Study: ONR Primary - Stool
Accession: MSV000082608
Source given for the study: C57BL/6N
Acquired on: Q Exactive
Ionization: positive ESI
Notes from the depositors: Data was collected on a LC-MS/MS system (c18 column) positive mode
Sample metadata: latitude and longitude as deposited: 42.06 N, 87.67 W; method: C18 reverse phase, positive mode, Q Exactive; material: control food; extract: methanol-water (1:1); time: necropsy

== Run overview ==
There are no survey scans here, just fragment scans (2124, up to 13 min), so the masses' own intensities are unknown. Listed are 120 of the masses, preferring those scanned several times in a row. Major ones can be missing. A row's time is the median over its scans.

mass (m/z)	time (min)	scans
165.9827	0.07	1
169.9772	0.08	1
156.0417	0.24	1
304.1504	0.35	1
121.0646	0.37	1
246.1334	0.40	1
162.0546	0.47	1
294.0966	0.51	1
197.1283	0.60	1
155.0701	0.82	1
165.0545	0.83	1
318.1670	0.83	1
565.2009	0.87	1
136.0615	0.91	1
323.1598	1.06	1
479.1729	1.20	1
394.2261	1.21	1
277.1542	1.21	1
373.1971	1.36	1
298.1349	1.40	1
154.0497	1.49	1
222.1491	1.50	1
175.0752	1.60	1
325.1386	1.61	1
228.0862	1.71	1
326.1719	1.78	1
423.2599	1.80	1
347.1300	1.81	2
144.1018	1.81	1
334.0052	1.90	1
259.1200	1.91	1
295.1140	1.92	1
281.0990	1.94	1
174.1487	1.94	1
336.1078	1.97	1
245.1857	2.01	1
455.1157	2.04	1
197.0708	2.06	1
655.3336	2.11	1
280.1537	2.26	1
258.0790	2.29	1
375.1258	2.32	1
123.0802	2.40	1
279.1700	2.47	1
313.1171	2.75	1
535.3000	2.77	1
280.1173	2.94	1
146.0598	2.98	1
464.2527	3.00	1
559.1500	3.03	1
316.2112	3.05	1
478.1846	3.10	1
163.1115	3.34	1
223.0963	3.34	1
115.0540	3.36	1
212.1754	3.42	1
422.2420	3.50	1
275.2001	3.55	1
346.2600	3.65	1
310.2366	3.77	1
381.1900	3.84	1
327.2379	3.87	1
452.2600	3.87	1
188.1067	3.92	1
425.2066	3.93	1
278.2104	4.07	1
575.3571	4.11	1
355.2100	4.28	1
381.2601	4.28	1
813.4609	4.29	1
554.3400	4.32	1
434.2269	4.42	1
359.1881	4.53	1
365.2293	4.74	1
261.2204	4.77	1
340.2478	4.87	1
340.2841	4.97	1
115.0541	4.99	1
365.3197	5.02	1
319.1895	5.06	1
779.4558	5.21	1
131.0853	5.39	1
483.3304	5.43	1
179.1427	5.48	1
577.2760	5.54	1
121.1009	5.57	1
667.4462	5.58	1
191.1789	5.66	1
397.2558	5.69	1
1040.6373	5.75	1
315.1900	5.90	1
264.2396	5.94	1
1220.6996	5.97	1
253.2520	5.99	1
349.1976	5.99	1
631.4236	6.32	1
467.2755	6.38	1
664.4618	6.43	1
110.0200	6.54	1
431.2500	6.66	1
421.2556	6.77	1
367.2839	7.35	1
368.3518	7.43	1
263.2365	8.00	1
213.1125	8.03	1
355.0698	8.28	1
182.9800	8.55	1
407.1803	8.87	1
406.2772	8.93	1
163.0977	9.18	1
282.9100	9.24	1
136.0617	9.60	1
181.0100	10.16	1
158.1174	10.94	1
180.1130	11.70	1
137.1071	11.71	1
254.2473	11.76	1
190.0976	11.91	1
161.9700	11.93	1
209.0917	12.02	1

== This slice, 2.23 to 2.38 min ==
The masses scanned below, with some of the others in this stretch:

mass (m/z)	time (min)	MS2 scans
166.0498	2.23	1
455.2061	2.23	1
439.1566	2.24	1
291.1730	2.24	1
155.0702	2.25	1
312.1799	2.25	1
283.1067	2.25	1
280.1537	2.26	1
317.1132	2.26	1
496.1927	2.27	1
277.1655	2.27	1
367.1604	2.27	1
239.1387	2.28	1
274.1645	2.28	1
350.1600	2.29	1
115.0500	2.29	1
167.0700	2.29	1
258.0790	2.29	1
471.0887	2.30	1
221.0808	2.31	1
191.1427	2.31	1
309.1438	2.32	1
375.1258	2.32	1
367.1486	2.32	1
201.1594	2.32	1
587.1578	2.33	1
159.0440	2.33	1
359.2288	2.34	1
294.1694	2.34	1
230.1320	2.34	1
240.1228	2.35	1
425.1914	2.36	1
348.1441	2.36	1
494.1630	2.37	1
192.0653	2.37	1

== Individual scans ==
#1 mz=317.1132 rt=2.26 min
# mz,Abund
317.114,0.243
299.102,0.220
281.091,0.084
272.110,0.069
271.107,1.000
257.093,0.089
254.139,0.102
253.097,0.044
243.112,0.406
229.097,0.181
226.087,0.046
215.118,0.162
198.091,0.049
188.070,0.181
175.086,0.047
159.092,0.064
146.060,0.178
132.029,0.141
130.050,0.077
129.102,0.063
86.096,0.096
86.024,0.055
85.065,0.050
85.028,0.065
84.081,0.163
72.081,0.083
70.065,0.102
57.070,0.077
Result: The ion is C16H17N2O5+. Estimated probability 1.00.
Fragment ions:
- 317.114 C16H17N2O5+ (precursor)
- 299.102 C16H15N2O4+ (H2O lost)
- 281.091 C16H13N2O3+ (2 H2O lost)
- 271.107 C15H15N2O3+ (CH2O2 lost)
- 253.097 C15H13N2O2+ (CH2O2 + H2O lost)
- 243.112 C14H15N2O2+ (C2H2O3 lost)
- 229.097 C13H13N2O2+ (C3H4O3 lost)
- 226.087 C14H12NO2+ (C2H5NO3 lost)
- 215.118 C13H15N2O+
- 198.091 C13H12NO+
- 188.070 C11H10NO2+
- 175.086 C10H11N2O+
- 159.092 C10H11N2+
- 146.060 C9H8NO+
- 132.029 C4H6NO4+
- 130.050 C5H8NO3+
- 86.024 C3H4NO2+
- 85.065 C5H9O+
- 85.028 C4H5O2+
- 84.081 C5H10N+
- 72.081 C4H10N+
- 70.065 C4H8N+
- 57.070 C4H9+

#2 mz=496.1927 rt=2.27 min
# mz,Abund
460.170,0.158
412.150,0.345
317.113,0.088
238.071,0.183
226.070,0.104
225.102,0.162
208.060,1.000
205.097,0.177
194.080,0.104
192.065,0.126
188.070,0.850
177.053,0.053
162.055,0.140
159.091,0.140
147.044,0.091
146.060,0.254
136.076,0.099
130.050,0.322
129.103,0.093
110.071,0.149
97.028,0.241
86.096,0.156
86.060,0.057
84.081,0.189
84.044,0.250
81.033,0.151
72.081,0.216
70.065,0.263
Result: Likely formula C22H29N3O10 ([M+H]+, ion C22H30N3O10+). Estimated probability 0.99. Class: Carboxylic acids and derivatives.
Fragment ions:
- 460.170 C22H26N3O8+ (2 H2O lost)
- 412.150 C21H22N3O6+
- 317.113 C16H17N2O5+
- 238.071 C11H12NO5+
- 226.070 C10H12NO5+
- 225.102 C14H13N2O+
- 208.060 C10H10NO4+
- 205.097 C11H13N2O2+
- 194.080 C10H12NO3+
- 192.065 C10H10NO3+
- 188.070 C11H10NO2+
- 162.055 C9H8NO2+
- 159.091 C10H11N2+
- 147.044 C9H7O2+
- 146.060 C9H8NO+
- 136.076 C8H10NO+
- 130.050 C5H8NO3+
- 129.103 C6H13N2O+
- 110.071 C5H8N3+
- 97.028 C5H5O2+
- 86.096 C5H12N+
- 86.060 C4H8NO+
- 84.081 C5H10N+
- 84.044 C4H6NO+
- 81.033 C5H5O+
- 72.081 C4H10N+
- 70.065 C4H8N+
Candidates for C22H29N3O10 [M+H]+, with the chance of each:
- O=C(CCC(NCC(=O)C(O)C(O)C(O)CO)C(=O)O)NC(Cc1c[nH]c2ccccc12)C(=O)O (in silico), p=0.09
- O=C(CCC(NCC1(O)OC(CO)C(O)C1O)C(=O)O)NC(Cc1c[nH]c2ccccc12)C(=O)O (in silico), p=0.04
- none of these, p=0.87

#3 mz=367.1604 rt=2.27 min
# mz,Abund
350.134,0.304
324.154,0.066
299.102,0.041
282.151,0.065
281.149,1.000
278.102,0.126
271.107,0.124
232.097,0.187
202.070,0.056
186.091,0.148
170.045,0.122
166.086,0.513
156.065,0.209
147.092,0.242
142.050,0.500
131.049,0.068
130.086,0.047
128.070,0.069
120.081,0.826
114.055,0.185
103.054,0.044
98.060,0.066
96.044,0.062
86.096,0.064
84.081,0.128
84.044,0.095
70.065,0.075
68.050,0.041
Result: The ion is C16H23N4O6+. Estimated probability 0.97. Class: Carboxylic acids and derivatives.
Fragment ions:
- 350.134 C16H20N3O6+ (NH3 lost)
- 324.154 C15H22N3O5+ (HNCO lost)
- 281.149 C14H21N2O4+ (C2H2N2O2 lost)
- 278.102 C14H16NO5+ (C2H7N3O lost)
- 271.107 C15H15N2O3+
- 232.097 C13H14NO3+
- 202.070 C8H12NO5+
- 186.091 C12H12NO+
- 170.045 C7H8NO4+
- 166.086 C9H12NO2+
- 156.065 C7H10NO3+
- 147.092 C9H11N2+
- 142.050 C6H8NO3+
- 131.049 C9H7O+
- 130.086 C6H12NO2+
- 128.070 C6H10NO2+
- 120.081 C8H10N+
- 114.055 C5H8NO2+
- 103.054 C8H7+
- 98.060 C5H8NO+
- 96.044 C5H6NO+
- 86.096 C5H12N+
- 84.081 C5H10N+
- 84.044 C4H6NO+
- 70.065 C4H8N+
- 68.050 C4H6N+

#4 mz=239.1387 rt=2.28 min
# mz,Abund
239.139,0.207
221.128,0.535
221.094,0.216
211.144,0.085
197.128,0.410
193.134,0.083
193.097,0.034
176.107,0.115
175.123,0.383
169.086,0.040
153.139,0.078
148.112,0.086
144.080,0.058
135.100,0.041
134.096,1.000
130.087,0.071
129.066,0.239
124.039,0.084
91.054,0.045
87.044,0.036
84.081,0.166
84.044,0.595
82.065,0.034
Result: The ion is C12H19N2O3+. Estimated probability 0.99.
Fragment ions:
- 239.139 C12H19N2O3+ (precursor)
- 221.128 C12H17N2O2+ (H2O lost)
- 211.144 C11H19N2O2+ (CO lost)
- 197.128 C10H17N2O2+ (C2H2O lost)
- 193.134 C11H17N2O+ (CH2O2 lost)
- 176.107 C11H14NO+ (CH5NO2 lost)
- 175.123 C11H15N2+ (CH2O2 + H2O lost)
- 153.139 C9H17N2+ (C3H2O3 lost)
- 148.112 C10H14N+ (C2H5NO3 lost)
- 144.080 C10H10N+
- 134.096 C9H12N+
- 130.087 C6H12NO2+
- 129.066 C5H9N2O2+
- 124.039 C6H6NO2+
- 91.054 C7H7+
- 84.081 C5H10N+
- 84.044 C4H6NO+

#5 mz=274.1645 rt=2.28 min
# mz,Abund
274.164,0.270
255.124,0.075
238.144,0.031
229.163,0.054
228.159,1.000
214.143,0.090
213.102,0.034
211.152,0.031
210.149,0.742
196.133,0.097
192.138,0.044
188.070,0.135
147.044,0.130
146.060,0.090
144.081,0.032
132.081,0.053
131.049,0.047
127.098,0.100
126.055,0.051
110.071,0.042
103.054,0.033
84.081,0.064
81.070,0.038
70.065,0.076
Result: Likely formula C13H23NO5 ([M+H]+, ion C13H24NO5+). Estimated probability 0.99. Class: Carboxylic acids and derivatives.
Fragment ions:
- 274.164 C13H24NO5+ (precursor)
- 228.159 C12H22NO3+ (CH2O2 lost)
- 214.143 C11H20NO3+ (C2H4O2 lost)
- 210.149 C12H20NO2+ (CH2O2 + H2O lost)
- 196.133 C11H18NO2+ (C2H6O3 lost)
- 192.138 C12H18NO+
- 147.044 C9H7O2+
- 146.060 C9H8NO+
- 132.081 C9H10N+
- 131.049 C9H7O+
- 126.055 C6H8NO2+
- 84.081 C5H10N+
- 70.065 C4H8N+

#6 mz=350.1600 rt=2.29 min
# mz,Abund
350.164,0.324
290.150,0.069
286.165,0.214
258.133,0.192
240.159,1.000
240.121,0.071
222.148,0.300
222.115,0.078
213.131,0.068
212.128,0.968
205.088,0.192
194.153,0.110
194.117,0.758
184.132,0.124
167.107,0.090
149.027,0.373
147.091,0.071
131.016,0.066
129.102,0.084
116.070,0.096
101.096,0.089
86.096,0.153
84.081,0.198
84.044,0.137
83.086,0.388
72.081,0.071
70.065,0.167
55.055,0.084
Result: Best ion formula, uncertain: C18H24NO6+. The call may need more than this one scan. Estimated probability 0.54.
Fragment ions:
- 258.133 C12H20NO5+ (C6H4O lost)
- 222.148 C13H20NO2+
- 212.128 C11H18NO3+
- 205.088 C15H11N+•
- 194.153 C12H20NO+
- 194.117 C11H16NO2+
- 184.132 C10H18NO2+
- 167.107 C10H15O2+
- 116.070 C5H10NO2+
- 101.096 C6H13O+
- 86.096 C5H12N+
- 84.081 C5H10N+
- 84.044 C4H6NO+
- 83.086 C6H11+
- 72.081 C4H10N+
- 70.065 C4H8N+
- 55.055 C4H7+

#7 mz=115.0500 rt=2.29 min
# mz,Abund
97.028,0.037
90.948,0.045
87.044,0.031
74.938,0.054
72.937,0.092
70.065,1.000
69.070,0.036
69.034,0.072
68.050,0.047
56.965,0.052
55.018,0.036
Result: Best ion formula, uncertain: C4H7N2O2+. The call may need more than this one scan. Some main peaks are unassigned, so the spectrum may be mixed.

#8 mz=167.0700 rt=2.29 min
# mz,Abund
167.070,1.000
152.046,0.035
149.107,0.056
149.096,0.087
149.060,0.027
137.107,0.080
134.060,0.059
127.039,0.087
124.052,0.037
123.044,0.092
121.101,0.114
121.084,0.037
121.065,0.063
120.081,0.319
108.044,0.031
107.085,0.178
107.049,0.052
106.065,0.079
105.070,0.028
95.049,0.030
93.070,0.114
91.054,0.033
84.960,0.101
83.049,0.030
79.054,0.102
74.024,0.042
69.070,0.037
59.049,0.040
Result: Neutral losses: CH2O2 to 121.065, C2H4O2 to 107.049, C2H2O3 to 93.070. Small ions: 127.039 C6H7O3+, 123.044 C7H7O2+, 121.065 C8H9O+, 108.044 C6H6NO+, 107.085 C8H11+, 107.049 C7H7O+, 106.065 C7H8N+, 105.070 C8H9+, 95.049 C6H7O+, 93.070 C7H9+, 91.054 C7H7+, 83.049 C5H7O+, 79.054 C6H7+, 69.070 C5H9+, 59.049 C3H7O+.

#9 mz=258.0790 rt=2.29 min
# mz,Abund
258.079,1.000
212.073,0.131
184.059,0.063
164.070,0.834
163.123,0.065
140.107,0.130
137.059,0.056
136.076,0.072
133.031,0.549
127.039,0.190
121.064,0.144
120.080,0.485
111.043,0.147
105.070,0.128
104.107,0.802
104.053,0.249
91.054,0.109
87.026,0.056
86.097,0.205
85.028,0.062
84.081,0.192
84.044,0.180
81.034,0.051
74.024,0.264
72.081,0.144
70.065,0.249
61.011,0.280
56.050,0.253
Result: Likely formula C11H15NO4S ([M+H]+, ion C11H16NO4S+). Estimated probability 0.79. Class: Carboxylic acids and derivatives.
Fragment ions:
- 258.079 C11H16NO4S+ (precursor)
- 212.073 C10H14NO2S+ (CH2O2 lost)
- 184.059 C8H10NO4+ (C3H6S lost)
- 164.070 C9H10NO2+ (C2H6O2S lost)
- 140.107 C8H14NO+
- 137.059 C8H9O2+
- 136.076 C8H10NO+
- 133.031 C5H9O2S+
- 127.039 C6H7O3+
- 121.064 C8H9O+
- 120.080 C8H10N+
- 111.043 C6H7O2+
- 105.070 C8H9+
- 104.053 C4H10NS+
- 91.054 C7H7+
- 87.026 C4H7S+
- 86.097 C5H12N+
- 85.028 C4H5O2+
- 84.081 C5H10N+
- 84.044 C4H6NO+
- 81.034 C5H5O+
- 74.024 C2H4NO2+
- 72.081 C4H10N+
- 70.065 C4H8N+
- 61.011 C2H5S+
- 56.050 C3H6N+

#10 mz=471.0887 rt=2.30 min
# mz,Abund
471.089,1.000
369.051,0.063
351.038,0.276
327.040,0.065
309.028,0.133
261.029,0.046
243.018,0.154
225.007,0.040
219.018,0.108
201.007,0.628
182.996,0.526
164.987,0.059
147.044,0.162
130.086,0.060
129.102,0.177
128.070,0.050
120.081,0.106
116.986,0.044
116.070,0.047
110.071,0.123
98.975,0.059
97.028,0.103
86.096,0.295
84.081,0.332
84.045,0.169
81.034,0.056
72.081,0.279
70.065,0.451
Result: Small ions: 130.086 C6H12NO2+, 129.102 C6H13N2O+, 128.070 C6H10NO2+, 120.081 C8H10N+, 116.070 C5H10NO2+, 110.071 C5H8N3+, 97.028 C5H5O2+, 86.096 C5H12N+, 84.081 C5H10N+, 84.045 C4H6NO+, 81.034 C5H5O+, 72.081 C4H10N+, 70.065 C4H8N+. Possible markers: 120.081 (phenylalanine immonium), 110.071 (histidine immonium), 84.081 (lysine or pipecolate immonium).

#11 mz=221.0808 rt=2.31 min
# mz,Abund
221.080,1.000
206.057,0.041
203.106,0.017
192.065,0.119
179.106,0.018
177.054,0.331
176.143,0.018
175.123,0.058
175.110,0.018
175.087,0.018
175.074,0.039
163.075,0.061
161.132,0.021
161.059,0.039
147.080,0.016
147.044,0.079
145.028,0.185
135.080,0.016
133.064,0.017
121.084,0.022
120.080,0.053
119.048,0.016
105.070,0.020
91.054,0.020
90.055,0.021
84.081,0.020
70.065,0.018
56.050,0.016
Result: Neutral losses: C2H4O2 to 161.059. Small ions: 105.070 C8H9+, 91.054 C7H7+, 90.055 C3H8NO2+, 84.081 C5H10N+, 70.065 C4H8N+.

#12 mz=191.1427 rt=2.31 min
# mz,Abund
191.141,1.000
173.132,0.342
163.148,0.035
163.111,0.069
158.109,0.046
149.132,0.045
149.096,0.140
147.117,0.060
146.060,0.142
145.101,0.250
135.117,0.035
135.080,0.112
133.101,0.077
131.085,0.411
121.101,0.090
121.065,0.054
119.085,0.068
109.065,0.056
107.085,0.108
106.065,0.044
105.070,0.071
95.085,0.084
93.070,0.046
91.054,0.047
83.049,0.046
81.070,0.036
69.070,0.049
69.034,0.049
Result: The ion is C13H19O+. Estimated probability 0.97.
Fragment ions:
- 191.141 C13H19O+ (precursor)
- 173.132 C13H17+ (H2O lost)
- 163.148 C12H19+ (CO lost)
- 163.111 C11H15O+ (C2H4 lost)
- 158.109 C12H14+•
- 149.132 C11H17+ (C2H2O lost)
- 149.096 C10H13O+ (C3H6 lost)
- 147.117 C11H15+ (C2H4O lost)
- 145.101 C11H13+ (C2H6O lost)
- 135.117 C10H15+ (C3H4O lost)
- 135.080 C9H11O+ (C4H8 lost)
- 133.101 C10H13+ (C3H6O lost)
- 131.085 C10H11+ (C3H8O lost)
- 121.101 C9H13+ (C4H6O lost)
- 121.065 C8H9O+ (C5H10 lost)
- 119.085 C9H11+ (C4H8O lost)
- 109.065 C7H9O+ (C6H10 lost)
- 107.085 C8H11+ (C5H8O lost)
- 105.070 C8H9+ (C5H10O lost)
- 95.085 C7H11+ (C6H8O lost)
- 93.070 C7H9+ (C6H10O lost)
- 91.054 C7H7+
- 83.049 C5H7O+
- 81.070 C6H9+
- 69.070 C5H9+
- 69.034 C4H5O+

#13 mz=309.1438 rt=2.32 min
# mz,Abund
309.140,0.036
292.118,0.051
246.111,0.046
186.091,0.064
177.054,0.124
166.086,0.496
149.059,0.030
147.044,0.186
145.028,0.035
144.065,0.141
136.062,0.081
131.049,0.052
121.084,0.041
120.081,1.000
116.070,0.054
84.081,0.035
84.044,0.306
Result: Likely formula C15H20N2O5 ([M+H]+, ion C15H21N2O5+). Estimated probability 0.98. Class: Carboxylic acids and derivatives.
Fragment ions:
- 292.118 C15H18NO5+ (NH3 lost)
- 246.111 C14H16NO3+ (CH5NO2 lost)
- 186.091 C12H12NO+
- 177.054 C10H9O3+
- 166.086 C9H12NO2+
- 147.044 C9H7O2+
- 144.065 C6H10NO3+
- 131.049 C9H7O+
- 120.081 C8H10N+
- 116.070 C5H10NO2+
- 84.044 C4H6NO+
Candidates for C15H20N2O5 [M+H]+, with the chance of each:
- COC(=O)C(N)CCC(=O)NC(Cc1ccccc1)C(=O)O (in silico), p=0.15
- none of these, p=0.85

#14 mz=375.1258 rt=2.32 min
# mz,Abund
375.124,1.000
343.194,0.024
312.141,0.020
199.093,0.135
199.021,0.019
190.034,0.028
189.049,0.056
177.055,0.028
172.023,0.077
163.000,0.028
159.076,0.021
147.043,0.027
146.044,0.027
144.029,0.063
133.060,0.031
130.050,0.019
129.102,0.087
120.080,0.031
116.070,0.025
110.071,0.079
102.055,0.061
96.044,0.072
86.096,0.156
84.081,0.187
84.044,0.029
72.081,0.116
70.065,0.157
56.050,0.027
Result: Neutral losses: C6H8O6 to 199.093. Small ions: 159.076 C6H11N2O3+, 130.050 C5H8NO3+, 120.080 C8H10N+, 116.070 C5H10NO2+, 110.071 C5H8N3+, 102.055 C4H8NO2+, 86.096 C5H12N+, 84.081 C5H10N+, 84.044 C4H6NO+, 72.081 C4H10N+, 70.065 C4H8N+, 56.050 C3H6N+. Possible markers: 120.080 (phenylalanine immonium), 110.071 (histidine immonium), 86.096 (leucine or isoleucine immonium).

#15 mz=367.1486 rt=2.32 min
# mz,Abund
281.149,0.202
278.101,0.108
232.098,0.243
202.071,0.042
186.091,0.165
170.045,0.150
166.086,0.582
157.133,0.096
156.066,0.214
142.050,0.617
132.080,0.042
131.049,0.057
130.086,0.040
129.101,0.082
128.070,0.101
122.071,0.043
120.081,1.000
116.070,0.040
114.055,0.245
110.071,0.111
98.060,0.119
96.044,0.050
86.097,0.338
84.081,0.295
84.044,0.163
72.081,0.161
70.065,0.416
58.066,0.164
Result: Likely formula C17H22N2O7 ([M+H]+, ion C17H23N2O7+). Estimated probability 0.93. Class: Carboxylic acids and derivatives.
Fragment ions:
- 281.149 C14H21N2O4+ (C3H2O3 lost)
- 232.098 C13H14NO3+
- 202.071 C8H12NO5+
- 186.091 C12H12NO+
- 170.045 C7H8NO4+
- 166.086 C9H12NO2+
- 157.133 C8H17N2O+
- 156.066 C7H10NO3+
- 142.050 C6H8NO3+
- 132.080 C9H10N+
- 131.049 C9H7O+
- 130.086 C6H12NO2+
- 129.101 C6H13N2O+
- 128.070 C6H10NO2+
- 120.081 C8H10N+
- 114.055 C5H8NO2+
- 98.060 C5H8NO+
- 96.044 C5H6NO+
- 86.097 C5H12N+
- 84.081 C5H10N+
- 84.044 C4H6NO+
- 72.081 C4H10N+
- 70.065 C4H8N+
- 58.066 C3H8N+
Candidates for C17H22N2O7 [M+H]+, with the chance of each:
- COCC(=O)NC(CCC(=O)NC(Cc1ccccc1)C(=O)O)C(=O)O (in silico), p=0.13
- none of these, p=0.87

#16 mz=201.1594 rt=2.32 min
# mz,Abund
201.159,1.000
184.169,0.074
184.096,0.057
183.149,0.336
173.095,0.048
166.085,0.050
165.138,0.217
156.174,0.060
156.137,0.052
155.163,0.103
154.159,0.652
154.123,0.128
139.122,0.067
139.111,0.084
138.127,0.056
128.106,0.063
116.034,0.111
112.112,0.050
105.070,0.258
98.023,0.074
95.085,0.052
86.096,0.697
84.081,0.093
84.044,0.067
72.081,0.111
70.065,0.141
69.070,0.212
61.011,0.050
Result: The ion is C10H21N2O2+. Estimated probability 0.92.
Fragment ions:
- 201.159 C10H21N2O2+ (precursor)
- 183.149 C10H19N2O+ (H2O lost)
- 165.138 C10H17N2+ (2 H2O lost)
- 156.137 C9H18NO+ (CH3NO lost)
- 154.123 C9H16NO+ (CH5NO lost)
- 139.122 C8H15N2+ (C2H6O2 lost)
- 139.111 C9H15O+ (CH6N2O lost)
- 138.127 C9H16N+ (CH5NO2 lost)
- 128.106 C7H14NO+ (C3H7NO lost)
- 112.112 C7H14N+ (C3H7NO2 lost)
- 105.070 C8H9+
- 98.023 C4H4NO2+
- 95.085 C7H11+
- 86.096 C5H12N+
- 84.081 C5H10N+
- 84.044 C4H6NO+
- 72.081 C4H10N+
- 70.065 C4H8N+
- 69.070 C5H9+

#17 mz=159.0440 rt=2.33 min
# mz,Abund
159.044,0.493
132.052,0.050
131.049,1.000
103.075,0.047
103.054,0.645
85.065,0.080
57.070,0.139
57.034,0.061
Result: The ion is C10H7O2+. Estimated probability 1.00.
Fragment ions:
- 159.044 C10H7O2+ (precursor)
- 131.049 C9H7O+ (CO lost)
- 103.054 C8H7+ (C2O2 lost)

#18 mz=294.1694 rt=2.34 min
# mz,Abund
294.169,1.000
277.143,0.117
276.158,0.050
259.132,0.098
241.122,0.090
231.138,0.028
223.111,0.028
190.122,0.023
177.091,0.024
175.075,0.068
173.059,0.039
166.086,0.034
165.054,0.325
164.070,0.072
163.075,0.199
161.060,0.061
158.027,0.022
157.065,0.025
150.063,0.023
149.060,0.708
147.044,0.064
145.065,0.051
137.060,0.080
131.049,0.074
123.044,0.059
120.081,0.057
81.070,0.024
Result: Best ion formula, uncertain: C16H24NO4+. Estimated probability 0.72.
Fragment ions:
- 294.169 C16H24NO4+ (precursor)
- 277.143 C16H21O4+ (NH3 lost)
- 276.158 C16H22NO3+ (H2O lost)
- 259.132 C16H19O3+ (H2O + NH3 lost)
- 241.122 C16H17O2+ (2 H2O + NH3 lost)
- 175.075 C11H11O2+
- 166.086 C9H12NO2+
- 165.054 C9H9O3+
- 164.070 C9H10NO2+
- 163.075 C10H11O2+
- 161.060 C10H9O2+
- 149.060 C9H9O2+
- 147.044 C9H7O2+
- 145.065 C10H9O+
- 137.060 C8H9O2+
- 131.049 C9H7O+
- 123.044 C7H7O2+
- 120.081 C8H10N+

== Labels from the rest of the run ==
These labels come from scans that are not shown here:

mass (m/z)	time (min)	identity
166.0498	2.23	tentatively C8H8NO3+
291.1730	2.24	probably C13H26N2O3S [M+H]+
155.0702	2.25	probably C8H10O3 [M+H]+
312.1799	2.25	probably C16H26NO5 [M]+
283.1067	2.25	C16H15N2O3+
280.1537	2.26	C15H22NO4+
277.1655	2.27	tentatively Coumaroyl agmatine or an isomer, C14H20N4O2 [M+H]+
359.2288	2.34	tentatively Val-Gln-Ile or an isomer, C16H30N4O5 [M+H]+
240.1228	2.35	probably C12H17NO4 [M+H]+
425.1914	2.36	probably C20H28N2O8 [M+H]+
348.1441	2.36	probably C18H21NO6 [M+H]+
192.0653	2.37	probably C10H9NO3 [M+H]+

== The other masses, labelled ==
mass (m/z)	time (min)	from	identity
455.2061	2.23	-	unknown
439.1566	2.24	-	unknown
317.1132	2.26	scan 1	C16H17N2O5+
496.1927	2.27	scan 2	probably C22H29N3O10 [M+H]+
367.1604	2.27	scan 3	C16H23N4O6+
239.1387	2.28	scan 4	C12H19N2O3+
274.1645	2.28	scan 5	probably C13H23NO5 [M+H]+
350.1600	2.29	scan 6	tentatively C18H24NO6+
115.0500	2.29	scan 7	tentatively C4H7N2O2+ (the spectrum may be mixed)
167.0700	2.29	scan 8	unknown
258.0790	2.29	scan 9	probably C11H15NO4S [M+H]+
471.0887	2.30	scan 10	unknown
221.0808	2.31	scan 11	unknown
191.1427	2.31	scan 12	C13H19O+
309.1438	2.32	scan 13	probably C15H20N2O5 [M+H]+
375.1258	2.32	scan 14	unknown
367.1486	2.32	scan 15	probably C17H22N2O7 [M+H]+
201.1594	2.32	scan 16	C10H21N2O2+
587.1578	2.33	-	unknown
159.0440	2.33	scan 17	C10H7O2+
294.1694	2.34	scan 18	tentatively C16H24NO4+
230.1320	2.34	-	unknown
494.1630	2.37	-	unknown